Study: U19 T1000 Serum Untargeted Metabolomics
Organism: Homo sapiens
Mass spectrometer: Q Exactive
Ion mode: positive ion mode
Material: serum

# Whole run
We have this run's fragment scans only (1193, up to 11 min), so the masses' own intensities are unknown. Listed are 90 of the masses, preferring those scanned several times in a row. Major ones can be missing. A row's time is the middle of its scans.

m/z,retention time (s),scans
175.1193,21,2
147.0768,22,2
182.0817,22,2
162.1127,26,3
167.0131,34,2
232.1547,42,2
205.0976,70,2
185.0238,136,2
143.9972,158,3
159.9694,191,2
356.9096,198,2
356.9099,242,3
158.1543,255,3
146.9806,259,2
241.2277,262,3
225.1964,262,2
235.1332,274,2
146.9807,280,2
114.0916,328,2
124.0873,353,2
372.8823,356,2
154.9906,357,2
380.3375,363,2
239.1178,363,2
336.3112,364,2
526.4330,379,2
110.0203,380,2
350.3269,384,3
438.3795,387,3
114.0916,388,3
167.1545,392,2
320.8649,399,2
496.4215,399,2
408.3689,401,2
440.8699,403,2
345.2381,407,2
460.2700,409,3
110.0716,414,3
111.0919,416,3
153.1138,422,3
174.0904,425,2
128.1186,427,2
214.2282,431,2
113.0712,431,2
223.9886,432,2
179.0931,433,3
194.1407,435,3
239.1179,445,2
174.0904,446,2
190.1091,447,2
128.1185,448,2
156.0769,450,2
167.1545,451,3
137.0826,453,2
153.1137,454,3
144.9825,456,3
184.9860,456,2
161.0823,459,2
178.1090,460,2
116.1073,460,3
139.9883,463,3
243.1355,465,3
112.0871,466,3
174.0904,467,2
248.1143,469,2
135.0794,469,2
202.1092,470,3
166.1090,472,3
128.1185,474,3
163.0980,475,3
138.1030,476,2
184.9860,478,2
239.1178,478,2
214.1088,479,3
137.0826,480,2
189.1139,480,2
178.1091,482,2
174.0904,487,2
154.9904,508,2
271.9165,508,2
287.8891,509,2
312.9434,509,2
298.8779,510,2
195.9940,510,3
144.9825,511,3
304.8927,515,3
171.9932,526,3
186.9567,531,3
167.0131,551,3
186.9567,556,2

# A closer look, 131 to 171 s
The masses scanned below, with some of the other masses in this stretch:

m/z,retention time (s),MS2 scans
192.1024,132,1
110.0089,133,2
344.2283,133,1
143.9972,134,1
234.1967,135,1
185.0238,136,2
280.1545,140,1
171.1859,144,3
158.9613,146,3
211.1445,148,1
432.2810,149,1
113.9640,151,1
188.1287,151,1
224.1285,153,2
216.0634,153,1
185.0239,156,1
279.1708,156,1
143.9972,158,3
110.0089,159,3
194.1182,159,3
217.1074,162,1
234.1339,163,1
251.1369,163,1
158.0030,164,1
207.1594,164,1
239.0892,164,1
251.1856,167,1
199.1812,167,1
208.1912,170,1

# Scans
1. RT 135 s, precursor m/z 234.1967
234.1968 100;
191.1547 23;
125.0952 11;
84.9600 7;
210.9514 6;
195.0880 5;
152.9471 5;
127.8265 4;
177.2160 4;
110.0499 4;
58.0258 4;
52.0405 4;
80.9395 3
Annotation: Tentative composition C14H24N3+. This scan alone may not settle the call.

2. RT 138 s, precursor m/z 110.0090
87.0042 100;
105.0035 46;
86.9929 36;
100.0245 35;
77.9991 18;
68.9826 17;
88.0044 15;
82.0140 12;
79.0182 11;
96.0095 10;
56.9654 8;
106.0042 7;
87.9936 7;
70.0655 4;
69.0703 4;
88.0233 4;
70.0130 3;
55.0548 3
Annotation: Likely magnesium adduct ion: MgC3H4NO2+. Estimated probability 0.94.

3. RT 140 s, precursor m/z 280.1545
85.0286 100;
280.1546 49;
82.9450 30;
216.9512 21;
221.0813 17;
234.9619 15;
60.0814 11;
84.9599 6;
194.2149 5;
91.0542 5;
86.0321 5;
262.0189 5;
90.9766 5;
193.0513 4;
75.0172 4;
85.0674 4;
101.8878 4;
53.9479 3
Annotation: Composition C15H22NO4+; not identified further. This scan alone may not settle the call. Estimated probability 0.98.
Assigned peaks: 60.0814 C3H10N+; 85.0286 C4H5O2+; 91.0542 C7H7+; 221.0813 C12H13O4+ loss of C3H9N; 280.1546 C15H22NO4+ (precursor)

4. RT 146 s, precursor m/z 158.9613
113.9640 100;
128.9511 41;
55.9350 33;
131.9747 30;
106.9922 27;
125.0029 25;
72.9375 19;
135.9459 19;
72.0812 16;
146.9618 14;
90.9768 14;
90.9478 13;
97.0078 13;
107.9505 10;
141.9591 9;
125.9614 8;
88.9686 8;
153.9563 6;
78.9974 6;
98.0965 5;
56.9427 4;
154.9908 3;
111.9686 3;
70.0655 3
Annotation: Reads as salt cluster ion. Estimated probability 0.80.

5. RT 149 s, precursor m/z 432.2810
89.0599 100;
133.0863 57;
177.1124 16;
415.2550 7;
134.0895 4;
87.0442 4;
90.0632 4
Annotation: [M+NH4]+ of C18H38O10, probably Nonaethylene glycol, OCCOCCOCCOCCOCCOCCOCCOCCOCCO. Estimated probability 0.87. Likely class: Organooxygen compounds.
Assigned peaks: 89.0599 C4H9O2+; 133.0863 C6H13O3+; 177.1124 C8H17O4+; 415.2550 C18H39O10+ loss of NH3
Structure candidates for C18H38O10 [M+NH4]+, most likely first: Nonaethylene glycol, OCCOCCOCCOCCOCCOCCOCCOCCOCCO, p=0.87; not listed, p=0.13

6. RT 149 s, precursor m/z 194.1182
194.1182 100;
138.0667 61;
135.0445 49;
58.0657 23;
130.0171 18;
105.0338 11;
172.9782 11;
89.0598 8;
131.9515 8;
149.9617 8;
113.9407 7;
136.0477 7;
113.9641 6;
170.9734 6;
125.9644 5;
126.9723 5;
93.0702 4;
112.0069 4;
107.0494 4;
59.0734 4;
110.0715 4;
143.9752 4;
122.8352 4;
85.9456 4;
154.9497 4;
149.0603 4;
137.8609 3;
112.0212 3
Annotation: Composition C11H16NO2+; not identified further. This scan alone may not settle the call.

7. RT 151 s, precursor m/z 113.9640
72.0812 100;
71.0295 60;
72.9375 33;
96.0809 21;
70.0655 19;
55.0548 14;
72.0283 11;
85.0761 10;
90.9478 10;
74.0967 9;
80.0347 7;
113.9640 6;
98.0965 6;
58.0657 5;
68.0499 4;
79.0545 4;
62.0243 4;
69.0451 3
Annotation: Not annotated.

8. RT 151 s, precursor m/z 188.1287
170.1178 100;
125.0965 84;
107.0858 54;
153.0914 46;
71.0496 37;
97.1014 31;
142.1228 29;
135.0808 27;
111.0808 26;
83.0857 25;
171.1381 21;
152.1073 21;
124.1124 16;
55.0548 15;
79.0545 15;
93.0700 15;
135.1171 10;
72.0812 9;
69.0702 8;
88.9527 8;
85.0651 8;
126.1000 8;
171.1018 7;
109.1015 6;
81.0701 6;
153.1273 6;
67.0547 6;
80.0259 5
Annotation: Tentatively 9-amino-9-oxononanoic acid, NC(=O)CCCCCCCC(=O)O (C9H17NO3, [M+H]+). Estimated probability 0.51. Likely class: Fatty Acyls.
Assigned peaks: 55.0548 C4H7+; 67.0547 C5H7+; 69.0702 C5H9+; 71.0496 C4H7O+; 72.0812 C4H10N+; 79.0545 C6H7+; 81.0701 C6H9+; 83.0857 C6H11+; 85.0651 C5H9O+; 93.0700 C7H9+; 97.1014 C7H13+ loss of C2H5NO3; 107.0858 C8H11+; 109.1015 C8H13+ loss of CH5NO3; 111.0808 C7H11O+ loss of C2H7NO2; 124.1124 C8H14N+ loss of CH2O2 + H2O; 125.0965 C8H13O+ loss of CH5NO2; 135.0808 C9H11O+ loss of 2 H2O + NH3; 142.1228 C8H16NO+ loss of CH2O2; 152.1073 C9H14NO+ loss of 2 H2O; 153.0914 C9H13O2+ loss of H2O + NH3; 170.1178 C9H16NO2+ loss of H2O; 171.1018 C9H15O3+ loss of NH3
Structure candidates for C9H17NO3 [M+H]+, most likely first: 9-amino-9-oxononanoic acid, NC(=O)CCCCCCCC(=O)O, p=0.51; 8-amino-7-oxononanoic acid, CC(N)C(=O)CCCCCC(=O)O, p=0.07; 8-amino-2-methyl-8-oxooctanoic acid, CC(CCCCCC(N)=O)C(=O)O, p=0.05; not listed, p=0.37

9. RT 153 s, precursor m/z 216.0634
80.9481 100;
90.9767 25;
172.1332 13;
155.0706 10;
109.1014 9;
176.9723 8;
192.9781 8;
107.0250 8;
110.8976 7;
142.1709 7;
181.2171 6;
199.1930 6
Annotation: Low-mass fragments fit 155.0706 C8H11O3+.

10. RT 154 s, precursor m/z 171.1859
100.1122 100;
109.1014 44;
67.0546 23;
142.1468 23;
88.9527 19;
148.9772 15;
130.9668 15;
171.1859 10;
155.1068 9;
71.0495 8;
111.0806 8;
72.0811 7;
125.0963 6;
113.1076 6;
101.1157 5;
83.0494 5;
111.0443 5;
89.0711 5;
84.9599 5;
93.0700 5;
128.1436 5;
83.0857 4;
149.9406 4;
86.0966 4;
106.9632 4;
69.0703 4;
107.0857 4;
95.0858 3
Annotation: Likely formula C10H22N2 ([M+H]+, ion C10H23N2+). Estimated probability 0.86.
Assigned peaks: 67.0546 C5H7+; 72.0811 C4H10N+ loss of C6H13N; 83.0857 C6H11+ loss of C4H12N2; 86.0966 C5H12N+ loss of C5H11N; 93.0700 C7H9+; 100.1122 C6H14N+ loss of C4H9N; 113.1076 C6H13N2+ loss of C4H10; 128.1436 C8H18N+ loss of C2H5N; 171.1859 C10H23N2+ (precursor)

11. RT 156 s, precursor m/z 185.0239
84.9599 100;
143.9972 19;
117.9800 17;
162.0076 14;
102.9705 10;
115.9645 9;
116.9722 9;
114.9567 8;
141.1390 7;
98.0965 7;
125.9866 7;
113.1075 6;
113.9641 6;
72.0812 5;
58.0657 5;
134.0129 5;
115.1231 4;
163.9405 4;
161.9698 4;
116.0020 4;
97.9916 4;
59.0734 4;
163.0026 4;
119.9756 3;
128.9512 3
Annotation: Reads as inorganic or metal-containing ion. Estimated probability 0.80.

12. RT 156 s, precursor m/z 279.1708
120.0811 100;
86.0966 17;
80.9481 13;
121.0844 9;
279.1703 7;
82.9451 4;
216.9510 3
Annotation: Composition C15H23N2O3+; not identified further. This scan alone may not settle the call. Estimated probability 0.94.
Assigned peaks: 86.0966 C5H12N+; 120.0811 C8H10N+; 279.1703 C15H23N2O3+ (precursor)
Structure candidates for C15H22N2O3 [M+H]+, most likely first: H-Leu-Phe-OH, CC(C)CC(N)C(=O)NC(Cc1ccccc1)C(=O)O, p=0.04; tolycaine, CCN(CC)CC(=O)Nc1c(C)cccc1C(=O)OC, p=0.03; H-Ile-Phe, CCC(C)C(N)C(=O)NC(Cc1ccccc1)C(=O)O, p=0.03; not listed, p=0.90

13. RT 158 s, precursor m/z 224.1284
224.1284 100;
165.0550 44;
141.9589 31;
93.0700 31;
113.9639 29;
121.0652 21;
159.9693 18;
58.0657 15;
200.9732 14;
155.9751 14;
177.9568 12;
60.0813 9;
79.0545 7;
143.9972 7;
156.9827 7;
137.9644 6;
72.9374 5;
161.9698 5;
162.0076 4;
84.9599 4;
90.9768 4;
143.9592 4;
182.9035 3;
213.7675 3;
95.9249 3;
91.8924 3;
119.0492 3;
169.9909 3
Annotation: Composition C12H18NO3+; not identified further.

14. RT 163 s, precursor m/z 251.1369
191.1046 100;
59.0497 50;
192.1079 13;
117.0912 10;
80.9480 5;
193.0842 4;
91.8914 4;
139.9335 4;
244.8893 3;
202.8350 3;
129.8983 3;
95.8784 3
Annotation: Low-mass fragments fit 117.0912 C6H13O2+, 59.0497 C3H7O+.

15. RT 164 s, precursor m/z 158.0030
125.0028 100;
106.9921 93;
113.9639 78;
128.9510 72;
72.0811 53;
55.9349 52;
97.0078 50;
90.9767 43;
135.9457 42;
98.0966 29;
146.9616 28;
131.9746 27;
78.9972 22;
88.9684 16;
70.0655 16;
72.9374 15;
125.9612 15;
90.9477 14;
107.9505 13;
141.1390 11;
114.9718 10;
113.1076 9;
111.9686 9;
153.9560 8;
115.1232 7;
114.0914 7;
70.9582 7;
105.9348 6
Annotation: Reads as inorganic or metal-containing ion. This scan alone may not settle the call. Estimated probability 0.78.

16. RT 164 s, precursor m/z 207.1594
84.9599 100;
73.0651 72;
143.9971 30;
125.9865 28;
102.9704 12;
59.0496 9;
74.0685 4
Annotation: Likely formula C10H22O4 ([M+H]+, ion C10H23O4+). Much of the strong signal is not assigned to this ion.

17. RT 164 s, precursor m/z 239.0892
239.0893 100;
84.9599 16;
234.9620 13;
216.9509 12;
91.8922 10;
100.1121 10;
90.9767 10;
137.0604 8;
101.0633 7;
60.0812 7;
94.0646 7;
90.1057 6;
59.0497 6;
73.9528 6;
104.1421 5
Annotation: Composition C10H16NaO5+; not identified further. This ion alone may not settle the call.

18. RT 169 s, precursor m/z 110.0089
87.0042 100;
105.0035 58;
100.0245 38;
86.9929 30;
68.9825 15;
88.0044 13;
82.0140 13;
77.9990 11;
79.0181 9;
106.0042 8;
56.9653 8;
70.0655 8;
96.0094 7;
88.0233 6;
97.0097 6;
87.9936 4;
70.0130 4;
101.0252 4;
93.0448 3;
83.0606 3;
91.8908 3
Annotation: Likely magnesium adduct ion: MgC3H4NO2+. Estimated probability 0.94.

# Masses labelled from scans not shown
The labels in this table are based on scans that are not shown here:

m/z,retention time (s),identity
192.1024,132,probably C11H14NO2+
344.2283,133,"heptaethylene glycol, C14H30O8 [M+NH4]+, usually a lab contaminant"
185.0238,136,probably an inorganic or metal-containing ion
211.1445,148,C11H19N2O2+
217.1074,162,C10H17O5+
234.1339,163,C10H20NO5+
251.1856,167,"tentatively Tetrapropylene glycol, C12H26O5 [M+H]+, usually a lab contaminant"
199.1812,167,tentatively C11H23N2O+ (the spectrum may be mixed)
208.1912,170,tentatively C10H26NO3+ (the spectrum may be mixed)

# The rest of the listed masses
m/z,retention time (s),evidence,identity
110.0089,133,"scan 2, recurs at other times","probably a magnesium adduct ion (perhaps background, or a peak's tail)"
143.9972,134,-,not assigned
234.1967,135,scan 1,tentatively C14H24N3+
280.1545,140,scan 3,probably C15H22NO4+
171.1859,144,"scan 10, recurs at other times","probably C10H22N2 [M+H]+ (perhaps background, or a peak's tail)"
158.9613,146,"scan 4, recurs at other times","probably a salt cluster ion (perhaps background, or a peak's tail)"
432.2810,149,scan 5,"likely Nonaethylene glycol, C18H38O10 [M+NH4]+, usually a lab contaminant"
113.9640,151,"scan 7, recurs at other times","not assigned (perhaps background, or a peak's tail)"
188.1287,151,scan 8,"tentatively 9-amino-9-oxononanoic acid, C9H17NO3 [M+H]+"
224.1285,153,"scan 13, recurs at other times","probably C12H18NO3+ (perhaps background, or a peak's tail)"
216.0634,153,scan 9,not assigned
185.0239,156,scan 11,probably an inorganic or metal-containing ion
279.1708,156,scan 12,probably C15H23N2O3+
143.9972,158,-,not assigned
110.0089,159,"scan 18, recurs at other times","probably a magnesium adduct ion (perhaps background, or a peak's tail)"
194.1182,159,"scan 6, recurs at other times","probably C11H16NO2+ (perhaps background, or a peak's tail)"
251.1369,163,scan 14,not assigned
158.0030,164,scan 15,probably an inorganic or metal-containing ion
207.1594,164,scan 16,probably C10H22O4 [M+H]+ (the spectrum may be mixed)
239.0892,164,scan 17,probably C10H16NaO5+